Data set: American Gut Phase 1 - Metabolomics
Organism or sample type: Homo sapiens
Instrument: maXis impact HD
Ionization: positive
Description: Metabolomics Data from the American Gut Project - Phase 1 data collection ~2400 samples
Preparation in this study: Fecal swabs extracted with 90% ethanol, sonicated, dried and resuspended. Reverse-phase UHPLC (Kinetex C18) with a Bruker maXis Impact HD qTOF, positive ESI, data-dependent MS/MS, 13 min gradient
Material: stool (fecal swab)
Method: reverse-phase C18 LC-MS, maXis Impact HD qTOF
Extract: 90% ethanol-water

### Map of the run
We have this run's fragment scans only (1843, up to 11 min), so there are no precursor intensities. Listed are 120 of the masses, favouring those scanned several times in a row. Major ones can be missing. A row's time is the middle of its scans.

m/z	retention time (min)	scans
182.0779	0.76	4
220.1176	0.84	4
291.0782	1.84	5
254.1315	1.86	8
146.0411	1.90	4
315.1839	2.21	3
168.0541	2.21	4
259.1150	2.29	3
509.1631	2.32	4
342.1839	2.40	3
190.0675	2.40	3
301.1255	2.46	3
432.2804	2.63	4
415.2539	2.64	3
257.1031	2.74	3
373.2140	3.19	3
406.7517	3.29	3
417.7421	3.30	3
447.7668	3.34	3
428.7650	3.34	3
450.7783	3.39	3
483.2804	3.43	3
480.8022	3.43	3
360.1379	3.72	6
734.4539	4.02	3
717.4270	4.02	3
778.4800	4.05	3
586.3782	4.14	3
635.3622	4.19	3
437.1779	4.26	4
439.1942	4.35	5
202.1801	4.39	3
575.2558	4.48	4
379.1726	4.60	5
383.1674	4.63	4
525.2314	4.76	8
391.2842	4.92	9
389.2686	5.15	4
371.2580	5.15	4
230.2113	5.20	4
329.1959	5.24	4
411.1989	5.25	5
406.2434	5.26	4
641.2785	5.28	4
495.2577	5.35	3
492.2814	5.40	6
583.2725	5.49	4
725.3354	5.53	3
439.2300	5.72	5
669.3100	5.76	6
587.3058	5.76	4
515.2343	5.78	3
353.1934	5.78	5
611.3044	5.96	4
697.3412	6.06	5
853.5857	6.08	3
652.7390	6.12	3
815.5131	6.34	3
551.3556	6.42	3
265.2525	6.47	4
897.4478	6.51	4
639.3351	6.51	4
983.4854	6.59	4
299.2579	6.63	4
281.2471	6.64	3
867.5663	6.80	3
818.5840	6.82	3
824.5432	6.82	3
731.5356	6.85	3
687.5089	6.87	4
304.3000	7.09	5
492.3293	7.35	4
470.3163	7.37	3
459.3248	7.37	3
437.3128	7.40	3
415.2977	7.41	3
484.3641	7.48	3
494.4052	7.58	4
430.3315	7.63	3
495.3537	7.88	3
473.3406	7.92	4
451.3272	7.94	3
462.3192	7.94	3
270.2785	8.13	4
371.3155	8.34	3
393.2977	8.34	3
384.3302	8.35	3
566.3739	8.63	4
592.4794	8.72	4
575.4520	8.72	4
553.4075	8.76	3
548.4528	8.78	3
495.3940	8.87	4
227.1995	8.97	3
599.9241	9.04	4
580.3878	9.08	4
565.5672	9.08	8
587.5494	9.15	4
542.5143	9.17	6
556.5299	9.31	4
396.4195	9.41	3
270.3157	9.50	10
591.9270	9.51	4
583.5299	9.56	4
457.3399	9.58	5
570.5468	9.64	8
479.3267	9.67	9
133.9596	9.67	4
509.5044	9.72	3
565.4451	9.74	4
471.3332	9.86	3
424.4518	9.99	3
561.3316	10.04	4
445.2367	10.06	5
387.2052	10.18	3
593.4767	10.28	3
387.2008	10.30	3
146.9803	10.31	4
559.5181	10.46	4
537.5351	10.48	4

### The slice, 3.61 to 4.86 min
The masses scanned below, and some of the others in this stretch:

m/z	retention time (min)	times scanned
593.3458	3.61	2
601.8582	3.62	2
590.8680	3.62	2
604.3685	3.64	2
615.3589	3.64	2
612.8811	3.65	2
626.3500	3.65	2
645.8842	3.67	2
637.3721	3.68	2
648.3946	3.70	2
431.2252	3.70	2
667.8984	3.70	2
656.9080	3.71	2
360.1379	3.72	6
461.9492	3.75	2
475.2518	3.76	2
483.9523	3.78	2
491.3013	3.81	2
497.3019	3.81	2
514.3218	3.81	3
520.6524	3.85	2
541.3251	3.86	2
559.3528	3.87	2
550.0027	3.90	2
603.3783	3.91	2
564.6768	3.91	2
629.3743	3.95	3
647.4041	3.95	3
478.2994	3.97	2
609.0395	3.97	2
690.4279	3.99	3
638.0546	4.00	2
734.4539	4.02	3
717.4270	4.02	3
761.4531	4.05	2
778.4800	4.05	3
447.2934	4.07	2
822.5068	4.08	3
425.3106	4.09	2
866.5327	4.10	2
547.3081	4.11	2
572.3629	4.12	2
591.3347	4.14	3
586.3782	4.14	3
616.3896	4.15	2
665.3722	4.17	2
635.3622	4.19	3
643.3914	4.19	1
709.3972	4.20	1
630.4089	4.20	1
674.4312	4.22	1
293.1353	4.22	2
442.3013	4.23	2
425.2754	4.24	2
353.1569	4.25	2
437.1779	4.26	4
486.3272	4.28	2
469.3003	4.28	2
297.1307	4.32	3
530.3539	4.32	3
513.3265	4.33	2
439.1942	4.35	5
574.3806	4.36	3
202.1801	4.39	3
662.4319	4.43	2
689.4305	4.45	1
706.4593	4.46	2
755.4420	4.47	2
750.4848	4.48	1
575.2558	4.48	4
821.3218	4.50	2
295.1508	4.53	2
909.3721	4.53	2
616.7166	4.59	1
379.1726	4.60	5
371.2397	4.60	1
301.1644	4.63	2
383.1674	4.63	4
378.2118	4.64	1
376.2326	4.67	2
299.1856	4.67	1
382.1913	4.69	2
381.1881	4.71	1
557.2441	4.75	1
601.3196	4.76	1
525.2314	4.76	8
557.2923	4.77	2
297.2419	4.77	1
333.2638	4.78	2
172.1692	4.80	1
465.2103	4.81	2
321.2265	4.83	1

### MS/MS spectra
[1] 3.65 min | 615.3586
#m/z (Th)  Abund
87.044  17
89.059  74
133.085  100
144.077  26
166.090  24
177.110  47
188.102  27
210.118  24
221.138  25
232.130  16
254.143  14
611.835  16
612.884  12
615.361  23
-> Composition C28H55O14+; not identified further. Another ion of the same compound would help confirm this. (p = 0.93).
Annotated peaks:
- m/z 615.361 C28H55O14+ (precursor)
- m/z 221.138 C10H21O5+
- m/z 133.085 C6H13O3+
- m/z 89.059 C4H9O2+
- m/z 87.044 C4H7O2+

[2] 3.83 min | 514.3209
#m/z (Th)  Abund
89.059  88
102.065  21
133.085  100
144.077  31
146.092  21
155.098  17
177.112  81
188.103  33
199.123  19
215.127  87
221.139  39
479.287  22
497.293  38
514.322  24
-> C23H48NO11+; most likely C23H44O11 as [M+NH4]+. No structure assigned. (p = 0.90).
Annotated peaks:
- m/z 514.322 C23H48NO11+ (precursor)
- m/z 497.293 C23H45O11+ (loss of NH3)
- m/z 215.127 C11H19O4+
- m/z 177.112 C8H17O4+
- m/z 133.085 C6H13O3+
- m/z 89.059 C4H9O2+
Possible structures for C23H44O11 [M+NH4]+ (probability):
- O=C(O)CCCCCCCC(=O)OCCOCCOCCOCCOCCOCCOCCO (in silico), p=0.18
- something else, p=0.82

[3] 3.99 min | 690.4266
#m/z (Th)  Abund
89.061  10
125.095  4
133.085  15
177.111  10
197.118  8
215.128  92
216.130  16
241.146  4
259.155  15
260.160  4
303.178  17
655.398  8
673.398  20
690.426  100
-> C31H64NO15+; most likely C31H60O15 as [M+NH4]+. No structure assigned. (p = 0.93).
Annotated peaks:
- m/z 690.426 C31H64NO15+ (precursor)
- m/z 673.398 C31H61O15+ (loss of NH3)
- m/z 259.155 C16H21NO2+•
- m/z 215.128 C11H19O4+
- m/z 177.111 C8H17O4+
- m/z 133.085 C6H13O3+
- m/z 125.095 C8H13O+
Possible structures for C31H60O15 [M+NH4]+ (probability):
- O=C(O)CCCCCCCC(=O)OCCOCCOCCOCCOCCOCCOCCOCCOCCOCCOCCO (in silico), p=0.19
- something else, p=0.81

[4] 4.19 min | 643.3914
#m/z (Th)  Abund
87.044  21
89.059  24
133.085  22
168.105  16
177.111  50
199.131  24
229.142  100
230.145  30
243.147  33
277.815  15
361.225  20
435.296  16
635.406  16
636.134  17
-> Tentative composition C30H59O14+. A better scan would help confirm this.

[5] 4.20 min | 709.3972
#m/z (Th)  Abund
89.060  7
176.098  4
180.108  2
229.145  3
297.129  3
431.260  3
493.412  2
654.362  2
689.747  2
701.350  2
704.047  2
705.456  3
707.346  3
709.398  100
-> Tentative composition C32H62NaO15+. Another ion of the same compound would help confirm this.

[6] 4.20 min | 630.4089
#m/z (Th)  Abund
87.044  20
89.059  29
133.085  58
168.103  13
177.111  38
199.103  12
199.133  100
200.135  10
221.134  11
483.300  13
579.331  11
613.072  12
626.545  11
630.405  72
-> Tentative composition C29H60NO13+. A better scan would help confirm this. (p = 0.74).
Annotated peaks:
- m/z 630.405 C29H60NO13+ (precursor)
- m/z 199.133 C11H19O3+
- m/z 177.111 C8H17O4+
- m/z 133.085 C6H13O3+
- m/z 89.059 C4H9O2+
- m/z 87.044 C4H7O2+

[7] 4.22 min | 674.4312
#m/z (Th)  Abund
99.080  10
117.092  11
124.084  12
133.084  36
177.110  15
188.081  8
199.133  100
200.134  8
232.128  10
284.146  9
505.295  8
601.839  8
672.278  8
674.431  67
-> Tentative composition C31H64NO14+. A better scan would help confirm this.

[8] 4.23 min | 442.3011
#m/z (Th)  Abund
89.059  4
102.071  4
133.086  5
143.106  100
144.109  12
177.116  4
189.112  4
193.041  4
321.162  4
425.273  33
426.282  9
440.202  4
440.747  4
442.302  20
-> [M+NH4]+ of C20H40O9, probably CCCCCC(=O)OCCOCCOCCOCCOCCOCCOCCO. (p = 0.71). Class: Fatty Acyls.
Annotated peaks:
- m/z 442.302 C20H44NO9+ (precursor)
- m/z 425.273 C20H41O9+ (loss of NH3)
- m/z 143.106 C8H15O2+ (piece *CCOC(=O)CCCCC)
- m/z 133.086 C6H13O3+ (piece *CCOCCOCCO)
- m/z 89.059 C4H9O2+ (piece *CCOCCO)
Possible structures for C20H40O9 [M+NH4]+ (probability):
- CCCCCC(=O)OCCOCCOCCOCCOCCOCCOCCO, p=0.71
- something else, p=0.29

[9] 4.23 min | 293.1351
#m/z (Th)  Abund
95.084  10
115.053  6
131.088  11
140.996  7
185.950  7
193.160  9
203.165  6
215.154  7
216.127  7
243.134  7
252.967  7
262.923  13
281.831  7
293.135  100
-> Tentative composition C14H22NaO5+. A better scan would help confirm this.

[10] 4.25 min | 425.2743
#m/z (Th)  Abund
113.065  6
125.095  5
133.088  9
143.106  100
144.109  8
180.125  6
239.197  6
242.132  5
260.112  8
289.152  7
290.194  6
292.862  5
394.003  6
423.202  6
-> Elutes with scan 8, and the two masses fit one molecule, C20H40O9, as [M+NH4]+ there and [M+H]+ here. So this ion is probably C20H41O9+.
Annotated peaks:
- m/z 143.106 C8H15O2+
- m/z 125.095 C8H13O+

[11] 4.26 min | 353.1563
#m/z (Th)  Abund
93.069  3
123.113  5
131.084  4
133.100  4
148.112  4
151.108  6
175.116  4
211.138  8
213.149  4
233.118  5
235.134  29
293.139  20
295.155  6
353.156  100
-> Tentative composition C16H26NaO7+. A better scan would help confirm this.

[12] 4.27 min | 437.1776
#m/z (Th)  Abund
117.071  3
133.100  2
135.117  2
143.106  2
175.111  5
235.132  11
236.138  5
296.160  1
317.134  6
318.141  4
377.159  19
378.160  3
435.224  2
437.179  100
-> C20H30NaO9+; most likely C20H30O9 as [M+Na]+. No structure assigned. (p = 0.94). Class: Carboxylic acids and derivatives.
Annotated peaks:
- m/z 437.179 C20H30NaO9+ (precursor)
- m/z 377.159 C20H25O7+
- m/z 317.134 C16H22NaO5+ (loss of C4H8O4)
- m/z 235.132 C14H19O3+
- m/z 175.111 C12H15O+
- m/z 143.106 C8H15O2+
- m/z 135.117 C10H15+
- m/z 133.100 C10H13+
Possible structures for C20H30O9 [M+Na]+ (probability):
- C=C(CCOC(C)=O)CC1CC(OC(C)=O)C(OC(C)=O)C(CCOC(C)=O)O1, p=0.11
- CC(=O)OC(C)CC(CC(CC1CC2CC(CC(=O)O2)O1)OC(C)=O)OC(C)=O (in silico), p=0.09
- CC(=O)OC(C)CC(CC(CC1CC(OC(C)=O)C=CO1)OC(C)=O)OC(C)=O (in silico), p=0.05
- C=CC(CC(COC(C)=O)OC(C)=O)OC(C=C)CC(COC(C)=O)OC(C)=O, p=0.04
- something else, p=0.71

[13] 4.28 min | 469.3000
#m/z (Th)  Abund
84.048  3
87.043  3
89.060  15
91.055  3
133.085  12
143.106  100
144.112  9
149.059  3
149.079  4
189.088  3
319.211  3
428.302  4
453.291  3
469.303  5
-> C22H45O10+; most likely C22H44O10 as [M+H]+. No structure assigned. (p = 0.92). Class: Fatty Acyls.
Annotated peaks:
- m/z 469.303 C22H45O10+ (precursor)
- m/z 143.106 C8H15O2+
- m/z 133.085 C6H13O3+
- m/z 89.060 C4H9O2+
Possible structures for C22H44O10 [M+H]+ (probability):
- CCCCCC(=O)OCCOCCOCCOCCOCCOCCOCCOCCO, p=0.45
- something else, p=0.55

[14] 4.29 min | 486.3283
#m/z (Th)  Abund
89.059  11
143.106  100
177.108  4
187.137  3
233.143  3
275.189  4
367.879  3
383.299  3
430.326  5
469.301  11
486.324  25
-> Comes out with scan 13, and the two masses fit one molecule, C22H44O10, as [M+H]+ there and [M+NH4]+ here. Tentatively CCCCCC(=O)OCCOCCOCCOCCOCCOCCOCCOCCO (C22H44O10, [M+NH4]+). (p = 0.54).
Annotated peaks:
- m/z 486.324 C22H48NO10+ (precursor)
- m/z 469.301 C22H45O10+ (loss of NH3)
- m/z 143.106 C8H15O2+
- m/z 89.059 C4H9O2+
Possible structures for C22H44O10 [M+NH4]+ (probability):
- CCCCCC(=O)OCCOCCOCCOCCOCCOCCOCCOCCO, p=0.54
- something else, p=0.46

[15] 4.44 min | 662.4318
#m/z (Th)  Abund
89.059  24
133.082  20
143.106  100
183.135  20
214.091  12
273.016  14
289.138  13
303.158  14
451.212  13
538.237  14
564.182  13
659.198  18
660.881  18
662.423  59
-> Fragments with one fitting formula: 143.106 C8H15O2+, 89.059 C4H9O2+. No confident formula. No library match.

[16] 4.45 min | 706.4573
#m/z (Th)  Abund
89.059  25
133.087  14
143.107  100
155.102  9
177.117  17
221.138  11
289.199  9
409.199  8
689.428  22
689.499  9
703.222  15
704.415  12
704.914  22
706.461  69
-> Mass differences fit NH3 to 689.428. Fragments with one fitting formula: 89.059 C4H9O2+. No confident formula. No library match.

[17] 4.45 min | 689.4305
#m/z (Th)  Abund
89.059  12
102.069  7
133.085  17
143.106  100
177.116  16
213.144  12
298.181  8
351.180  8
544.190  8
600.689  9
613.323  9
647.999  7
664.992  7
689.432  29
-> Tentative composition C32H65O15+. Another ion of the same compound would help confirm this. (p = 0.74).
Annotated peaks:
- m/z 689.432 C32H65O15+ (precursor)
- m/z 351.180 C19H27O6+
- m/z 143.106 C8H15O2+
- m/z 133.085 C6H13O3+
- m/z 89.059 C4H9O2+

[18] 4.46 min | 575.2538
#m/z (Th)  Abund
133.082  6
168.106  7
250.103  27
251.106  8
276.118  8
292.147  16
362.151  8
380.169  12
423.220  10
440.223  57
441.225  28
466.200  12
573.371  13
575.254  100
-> C33H36FN2O6+; most likely C33H35FN2O6 as [M+H]+. No structure assigned. (p = 0.83). Class: Pyrroles.
Annotated peaks:
- m/z 575.254 C33H36FN2O6+ (precursor)
- m/z 423.220 C29H28FN2+ (loss of C4H8O6)
- m/z 276.118 C19H15FN+
- m/z 168.106 C9H13FN2+•

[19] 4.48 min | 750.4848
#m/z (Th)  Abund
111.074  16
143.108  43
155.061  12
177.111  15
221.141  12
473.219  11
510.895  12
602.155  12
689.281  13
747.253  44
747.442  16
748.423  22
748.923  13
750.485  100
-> Tentative composition C34H72NO16+. A better scan would help confirm this.

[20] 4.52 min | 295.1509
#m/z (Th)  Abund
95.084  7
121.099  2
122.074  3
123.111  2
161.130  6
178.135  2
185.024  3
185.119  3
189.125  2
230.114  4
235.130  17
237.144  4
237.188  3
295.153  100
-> Mass differences fit C2H4O2 to 235.130. No confident formula. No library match.

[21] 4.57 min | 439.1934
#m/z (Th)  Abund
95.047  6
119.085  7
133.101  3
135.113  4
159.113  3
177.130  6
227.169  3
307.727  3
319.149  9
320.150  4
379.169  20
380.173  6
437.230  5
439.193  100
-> Tentative composition C20H32NaO9+.

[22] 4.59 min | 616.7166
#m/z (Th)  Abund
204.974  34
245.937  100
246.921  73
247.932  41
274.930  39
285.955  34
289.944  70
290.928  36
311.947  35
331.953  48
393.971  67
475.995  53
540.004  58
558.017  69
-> Reads as inorganic or metal-containing ion. (p = 0.80)

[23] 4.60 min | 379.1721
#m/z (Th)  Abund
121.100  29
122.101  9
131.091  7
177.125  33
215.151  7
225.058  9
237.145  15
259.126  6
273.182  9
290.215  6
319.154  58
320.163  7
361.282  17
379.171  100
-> Tentative composition C18H28NaO7+.

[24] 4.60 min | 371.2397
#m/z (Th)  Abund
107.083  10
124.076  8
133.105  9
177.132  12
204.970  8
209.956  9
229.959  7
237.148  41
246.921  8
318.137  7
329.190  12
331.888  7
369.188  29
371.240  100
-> No confident formula. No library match.

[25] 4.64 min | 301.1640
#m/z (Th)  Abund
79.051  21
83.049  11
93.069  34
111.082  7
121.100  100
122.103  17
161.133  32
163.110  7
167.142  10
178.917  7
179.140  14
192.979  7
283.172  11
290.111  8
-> Tentative composition C15H25O6+. Much of the strong signal is not assigned to this ion.

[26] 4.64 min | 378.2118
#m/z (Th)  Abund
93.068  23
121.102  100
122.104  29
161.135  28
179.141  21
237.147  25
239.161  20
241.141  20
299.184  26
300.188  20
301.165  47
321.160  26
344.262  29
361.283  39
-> Composition C17H32NO8+; not identified further. A better scan would help confirm this.

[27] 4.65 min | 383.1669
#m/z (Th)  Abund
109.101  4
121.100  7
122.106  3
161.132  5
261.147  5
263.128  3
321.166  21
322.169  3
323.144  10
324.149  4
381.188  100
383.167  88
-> C17H28NaO8+; most likely C17H28O8 as [M+Na]+. No structure assigned.

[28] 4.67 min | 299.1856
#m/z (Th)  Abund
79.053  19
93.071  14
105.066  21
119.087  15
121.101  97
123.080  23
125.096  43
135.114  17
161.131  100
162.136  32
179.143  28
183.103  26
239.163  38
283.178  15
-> Composition C16H27O5+; not identified further. Much of the strong signal is not assigned to this ion.

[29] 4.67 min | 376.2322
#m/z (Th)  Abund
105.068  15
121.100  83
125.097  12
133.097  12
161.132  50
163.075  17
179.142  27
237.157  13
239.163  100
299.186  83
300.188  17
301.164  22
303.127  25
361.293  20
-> C18H34NO7+; most likely C18H30O7 as [M+NH4]+. No structure assigned. A better scan would help confirm this. (p = 0.89).
Annotated peaks:
- m/z 301.164 C15H25O6+ (loss of C3H9NO)
- m/z 239.163 C14H23O3+ (loss of C4H11NO4)
- m/z 179.142 C12H19O+ (loss of C6H15NO6)
- m/z 163.075 C10H11O2+
- m/z 161.132 C12H17+
- m/z 121.100 C9H13+

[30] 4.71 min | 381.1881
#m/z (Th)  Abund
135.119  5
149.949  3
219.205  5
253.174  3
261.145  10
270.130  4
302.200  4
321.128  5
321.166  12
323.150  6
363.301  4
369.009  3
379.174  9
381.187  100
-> Elutes with scan 29, and the two masses fit one molecule, C18H30O7, as [M+NH4]+ there and [M+Na]+ here. That would make the ion C18H30NaO7+.

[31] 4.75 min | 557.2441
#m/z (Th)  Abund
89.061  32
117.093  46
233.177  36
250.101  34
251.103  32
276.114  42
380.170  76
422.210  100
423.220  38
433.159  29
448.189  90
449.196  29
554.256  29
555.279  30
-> Tentative composition C33H34FN2O5+. (p = 0.58). Class: Pyrroles.
Annotated peaks:
- m/z 433.159 C30H22FO2+
- m/z 423.220 C29H28FN2+ (loss of C4H6O5)
- m/z 380.170 C22H24N2O4+•
- m/z 251.103 C9H16FN2O5+
Possible structures for C33H33FN2O5 [M+H]+ (probability):
- O-Hydroxyatorvastatin lactone, CC(C)c1c(C(=O)Nc2ccccc2O)c(-c2ccccc2)c(-c2ccc(F)cc2)n1CCC1CC(O)CC(=O)O1, p=0.09
- P-Hydroxyatorvastatin lactone, CC(C)c1c(C(=O)Nc2ccc(O)cc2)c(-c2ccccc2)c(-c2ccc(F)cc2)n1CCC1CC(O)CC(=O)O1, p=0.05
- CC(C)c1c(C(=O)Nc2ccccc2O)c(-c2ccccc2)c(-c2ccc(F)cc2)n1CCC(O)C=CCC(=O)O (in silico), p=0.05
- CC(C)c1c(C(=O)Nc2ccccc2O)c(-c2ccccc2)c(-c2ccc(F)cc2)n1CCC(O)CC=CC(=O)O (in silico), p=0.03
- something else, p=0.78

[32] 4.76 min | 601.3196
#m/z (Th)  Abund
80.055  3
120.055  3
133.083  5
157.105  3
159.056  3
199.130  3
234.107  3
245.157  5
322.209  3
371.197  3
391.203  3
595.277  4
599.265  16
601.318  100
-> Fragments with one fitting formula: 120.055 C6H6N3+. No confident formula. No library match.

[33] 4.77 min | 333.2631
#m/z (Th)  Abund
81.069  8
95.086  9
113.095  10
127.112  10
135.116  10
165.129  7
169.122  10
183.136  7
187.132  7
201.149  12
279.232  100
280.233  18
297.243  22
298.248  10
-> C18H37O5+; most likely C18H36O5 as [M+H]+. No structure assigned.

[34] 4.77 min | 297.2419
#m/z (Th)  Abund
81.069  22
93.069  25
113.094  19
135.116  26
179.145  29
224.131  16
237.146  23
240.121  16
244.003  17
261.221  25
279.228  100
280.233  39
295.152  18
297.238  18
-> Elutes with scan 33, and together they fit one molecule, C18H36O5, as [M+H]+ there and [M+H-2H2O]+ here. That would make the ion C18H33O3+.

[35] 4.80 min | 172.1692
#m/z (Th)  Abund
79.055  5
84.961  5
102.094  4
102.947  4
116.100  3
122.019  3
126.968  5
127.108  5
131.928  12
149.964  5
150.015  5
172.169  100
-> Composition C10H22NO+; not identified further. A better scan would help confirm this.

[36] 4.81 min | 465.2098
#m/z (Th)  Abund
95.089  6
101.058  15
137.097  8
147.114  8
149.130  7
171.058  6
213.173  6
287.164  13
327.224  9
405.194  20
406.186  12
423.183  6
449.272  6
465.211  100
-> Tentative composition C22H34NaO9+.

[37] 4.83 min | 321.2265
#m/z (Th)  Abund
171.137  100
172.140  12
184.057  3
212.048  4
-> Tentatively 2-[2-[2-(2-hydroxyethoxy)ethoxy]ethoxy]ethyl octanoate, CCCCCCCC(=O)OCCOCCOCCOCCO (C16H32O6, [M+H]+). (p = 0.55). Class: Fatty Acyls.
Annotated peaks:
- m/z 171.137 C10H19O2+ (loss of C6H14O4)
Possible structures for C16H32O6 [M+H]+ (probability):
- 2-[2-[2-(2-hydroxyethoxy)ethoxy]ethoxy]ethyl octanoate, CCCCCCCC(=O)OCCOCCOCCOCCO, p=0.55
- something else, p=0.45

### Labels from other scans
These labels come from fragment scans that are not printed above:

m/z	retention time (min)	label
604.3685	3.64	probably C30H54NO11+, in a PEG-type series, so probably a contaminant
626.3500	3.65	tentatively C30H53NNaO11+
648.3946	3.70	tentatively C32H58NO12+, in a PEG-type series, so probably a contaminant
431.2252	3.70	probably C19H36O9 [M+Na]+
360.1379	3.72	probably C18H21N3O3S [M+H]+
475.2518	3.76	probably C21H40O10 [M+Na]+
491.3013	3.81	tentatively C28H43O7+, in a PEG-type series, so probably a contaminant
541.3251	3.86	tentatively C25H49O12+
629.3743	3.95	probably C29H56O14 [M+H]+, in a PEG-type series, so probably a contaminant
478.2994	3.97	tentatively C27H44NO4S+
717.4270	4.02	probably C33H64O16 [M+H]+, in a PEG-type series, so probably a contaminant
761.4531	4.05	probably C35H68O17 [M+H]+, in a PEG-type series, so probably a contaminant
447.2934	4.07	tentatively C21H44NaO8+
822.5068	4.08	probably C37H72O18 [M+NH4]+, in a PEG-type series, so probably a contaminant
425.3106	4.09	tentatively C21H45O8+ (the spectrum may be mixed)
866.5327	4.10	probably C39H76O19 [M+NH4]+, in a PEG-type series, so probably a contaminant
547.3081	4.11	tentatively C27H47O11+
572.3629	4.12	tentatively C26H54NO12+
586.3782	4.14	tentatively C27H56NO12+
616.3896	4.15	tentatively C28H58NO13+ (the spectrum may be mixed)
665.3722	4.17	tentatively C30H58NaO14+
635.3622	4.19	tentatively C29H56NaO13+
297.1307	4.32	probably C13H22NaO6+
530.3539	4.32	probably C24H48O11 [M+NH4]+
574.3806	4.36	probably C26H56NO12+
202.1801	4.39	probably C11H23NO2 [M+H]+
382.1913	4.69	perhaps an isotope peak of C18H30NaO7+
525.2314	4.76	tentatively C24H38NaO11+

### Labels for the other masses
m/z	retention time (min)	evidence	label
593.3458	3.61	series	likely an ethoxylated polymer, in a series with steps of C2H4O
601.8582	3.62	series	likely an ethoxylated polymer, in a series with steps of C2H4O
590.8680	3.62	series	likely an ethoxylated polymer, in a series with steps of C2H4O
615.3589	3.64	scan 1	probably C28H55O14+, in a PEG-type series, so probably a contaminant
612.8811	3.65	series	likely an ethoxylated polymer, in a series with steps of C2H4O
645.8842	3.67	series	likely an ethoxylated polymer, in a series with steps of C2H4O
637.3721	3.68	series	likely an ethoxylated polymer, in a series with steps of C2H4O
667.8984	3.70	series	likely an ethoxylated polymer, in a series with steps of C2H4O
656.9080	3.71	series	likely an ethoxylated polymer, in a series with steps of C2H4O
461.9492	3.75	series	likely an ethoxylated polymer, in a series with steps of C2H4O
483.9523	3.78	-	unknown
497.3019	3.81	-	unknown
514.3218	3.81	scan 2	probably C23H44O11 [M+NH4]+
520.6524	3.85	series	likely an ethoxylated polymer, in a series with steps of C2H4O
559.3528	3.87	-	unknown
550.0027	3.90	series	likely an ethoxylated polymer, in a series with steps of C2H4O
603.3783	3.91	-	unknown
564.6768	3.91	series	likely an ethoxylated polymer, in a series with steps of C2H4O
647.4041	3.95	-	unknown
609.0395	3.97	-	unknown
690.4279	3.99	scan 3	probably C31H60O15 [M+NH4]+, in a PEG-type series, so probably a contaminant
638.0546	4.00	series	likely an ethoxylated polymer, in a series with steps of C2H4O
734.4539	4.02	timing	probably [M+NH4]+ of the molecule that gives 717.4270 (C33H64O16), in a PEG-type series, so probably a contaminant
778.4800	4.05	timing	probably [M+NH4]+ of the molecule that gives 761.4531 (C35H68O17), in a PEG-type series, so probably a contaminant
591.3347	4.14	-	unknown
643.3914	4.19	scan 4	tentatively C30H59O14+
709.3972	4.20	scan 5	tentatively C32H62NaO15+
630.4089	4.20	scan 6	tentatively C29H60NO13+
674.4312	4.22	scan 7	tentatively C31H64NO14+
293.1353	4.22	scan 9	tentatively C14H22NaO5+
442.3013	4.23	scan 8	likely CCCCCC(=O)OCCOCCOCCOCCOCCOCCOCCO, C20H40O9 [M+NH4]+, usually a lab contaminant
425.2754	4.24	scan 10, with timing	probably [M+H]+ of the molecule that gives 442.3013 (likely CCCCCC(=O)OCCOCCOCCOCCOCCOCCOCCO), usually a lab contaminant
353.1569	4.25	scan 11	tentatively C16H26NaO7+
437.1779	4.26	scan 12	probably C20H30O9 [M+Na]+
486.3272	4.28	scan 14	tentatively CCCCCC(=O)OCCOCCOCCOCCOCCOCCOCCOCCO, C22H44O10 [M+NH4]+, usually a lab contaminant
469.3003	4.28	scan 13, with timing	probably [M+H]+ of the molecule that gives 486.3272 (tentatively CCCCCC(=O)OCCOCCOCCOCCOCCOCCOCCOCCO), usually a lab contaminant
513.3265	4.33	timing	probably [M+H]+ of the molecule that gives 530.3539 (C24H48O11)
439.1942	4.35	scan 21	tentatively C20H32NaO9+
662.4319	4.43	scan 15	unknown
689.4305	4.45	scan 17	tentatively C32H65O15+
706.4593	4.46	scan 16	unknown
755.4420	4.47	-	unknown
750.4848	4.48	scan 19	tentatively C34H72NO16+
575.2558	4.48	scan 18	probably C33H35FN2O6 [M+H]+
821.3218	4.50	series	likely an ethoxylated polymer, in a series with steps of C2H4O
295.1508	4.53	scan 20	unknown
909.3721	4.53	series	likely an ethoxylated polymer, in a series with steps of C2H4O
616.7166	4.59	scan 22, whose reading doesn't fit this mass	unknown
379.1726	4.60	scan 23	tentatively C18H28NaO7+
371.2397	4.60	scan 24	unknown
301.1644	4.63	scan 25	tentatively C15H25O6+ (the spectrum may be mixed)
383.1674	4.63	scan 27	probably C17H28O8 [M+Na]+
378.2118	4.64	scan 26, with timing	probably [M+NH4]+ of the molecule that gives 383.1674 (C17H28O8)
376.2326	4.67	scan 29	probably C18H30O7 [M+NH4]+
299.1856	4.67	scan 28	probably C16H27O5+ (the spectrum may be mixed)
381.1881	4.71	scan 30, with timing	probably [M+Na]+ of the molecule that gives 376.2326 (C18H30O7)
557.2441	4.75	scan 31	tentatively C33H34FN2O5+
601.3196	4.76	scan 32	unknown
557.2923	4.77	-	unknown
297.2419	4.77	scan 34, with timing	probably [M+H-2H2O]+ of the molecule that gives 333.2638 (C18H36O5)
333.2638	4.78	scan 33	probably C18H36O5 [M+H]+
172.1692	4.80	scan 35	probably C10H22NO+
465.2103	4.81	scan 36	tentatively C22H34NaO9+
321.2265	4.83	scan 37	tentatively 2-[2-[2-(2-hydroxyethoxy)ethoxy]ethoxy]ethyl octanoate, C16H32O6 [M+H]+, usually a lab contaminant

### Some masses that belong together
- At 4.02 min, 2 masses probably come from one molecule, C33H64O16, in a PEG-type series, so probably a contaminant: 717.4270 [M+H]+ and 734.4539 [M+NH4]+.
- At 4.05 min, 2 masses probably come from one molecule, C35H68O17, in a PEG-type series, so probably a contaminant: 761.4531 [M+H]+ and 778.4800 [M+NH4]+.
- At 4.23 min, 2 masses probably come from one molecule, likely CCCCCC(=O)OCCOCCOCCOCCOCCOCCOCCO (C20H40O9), usually a lab contaminant: 442.3013 [M+NH4]+ and 425.2754 [M+H]+.
- At 4.28 min, 2 masses probably come from one molecule, tentatively CCCCCC(=O)OCCOCCOCCOCCOCCOCCOCCOCCO (C22H44O10), usually a lab contaminant: 486.3272 [M+NH4]+ and 469.3003 [M+H]+.
- At 4.32 min, 2 masses probably come from one molecule, C24H48O11: 530.3539 [M+NH4]+ and 513.3265 [M+H]+.
- At 4.63 min, 2 masses probably come from one molecule, C17H28O8: 383.1674 [M+Na]+ and 378.2118 [M+NH4]+.
- At 4.67 min, 2 masses probably come from one molecule, C18H30O7: 376.2326 [M+NH4]+ and 381.1881 [M+Na]+.
- At 4.78 min, 2 masses probably come from one molecule, C18H36O5: 333.2638 [M+H]+ and 297.2419 [M+H-2H2O]+.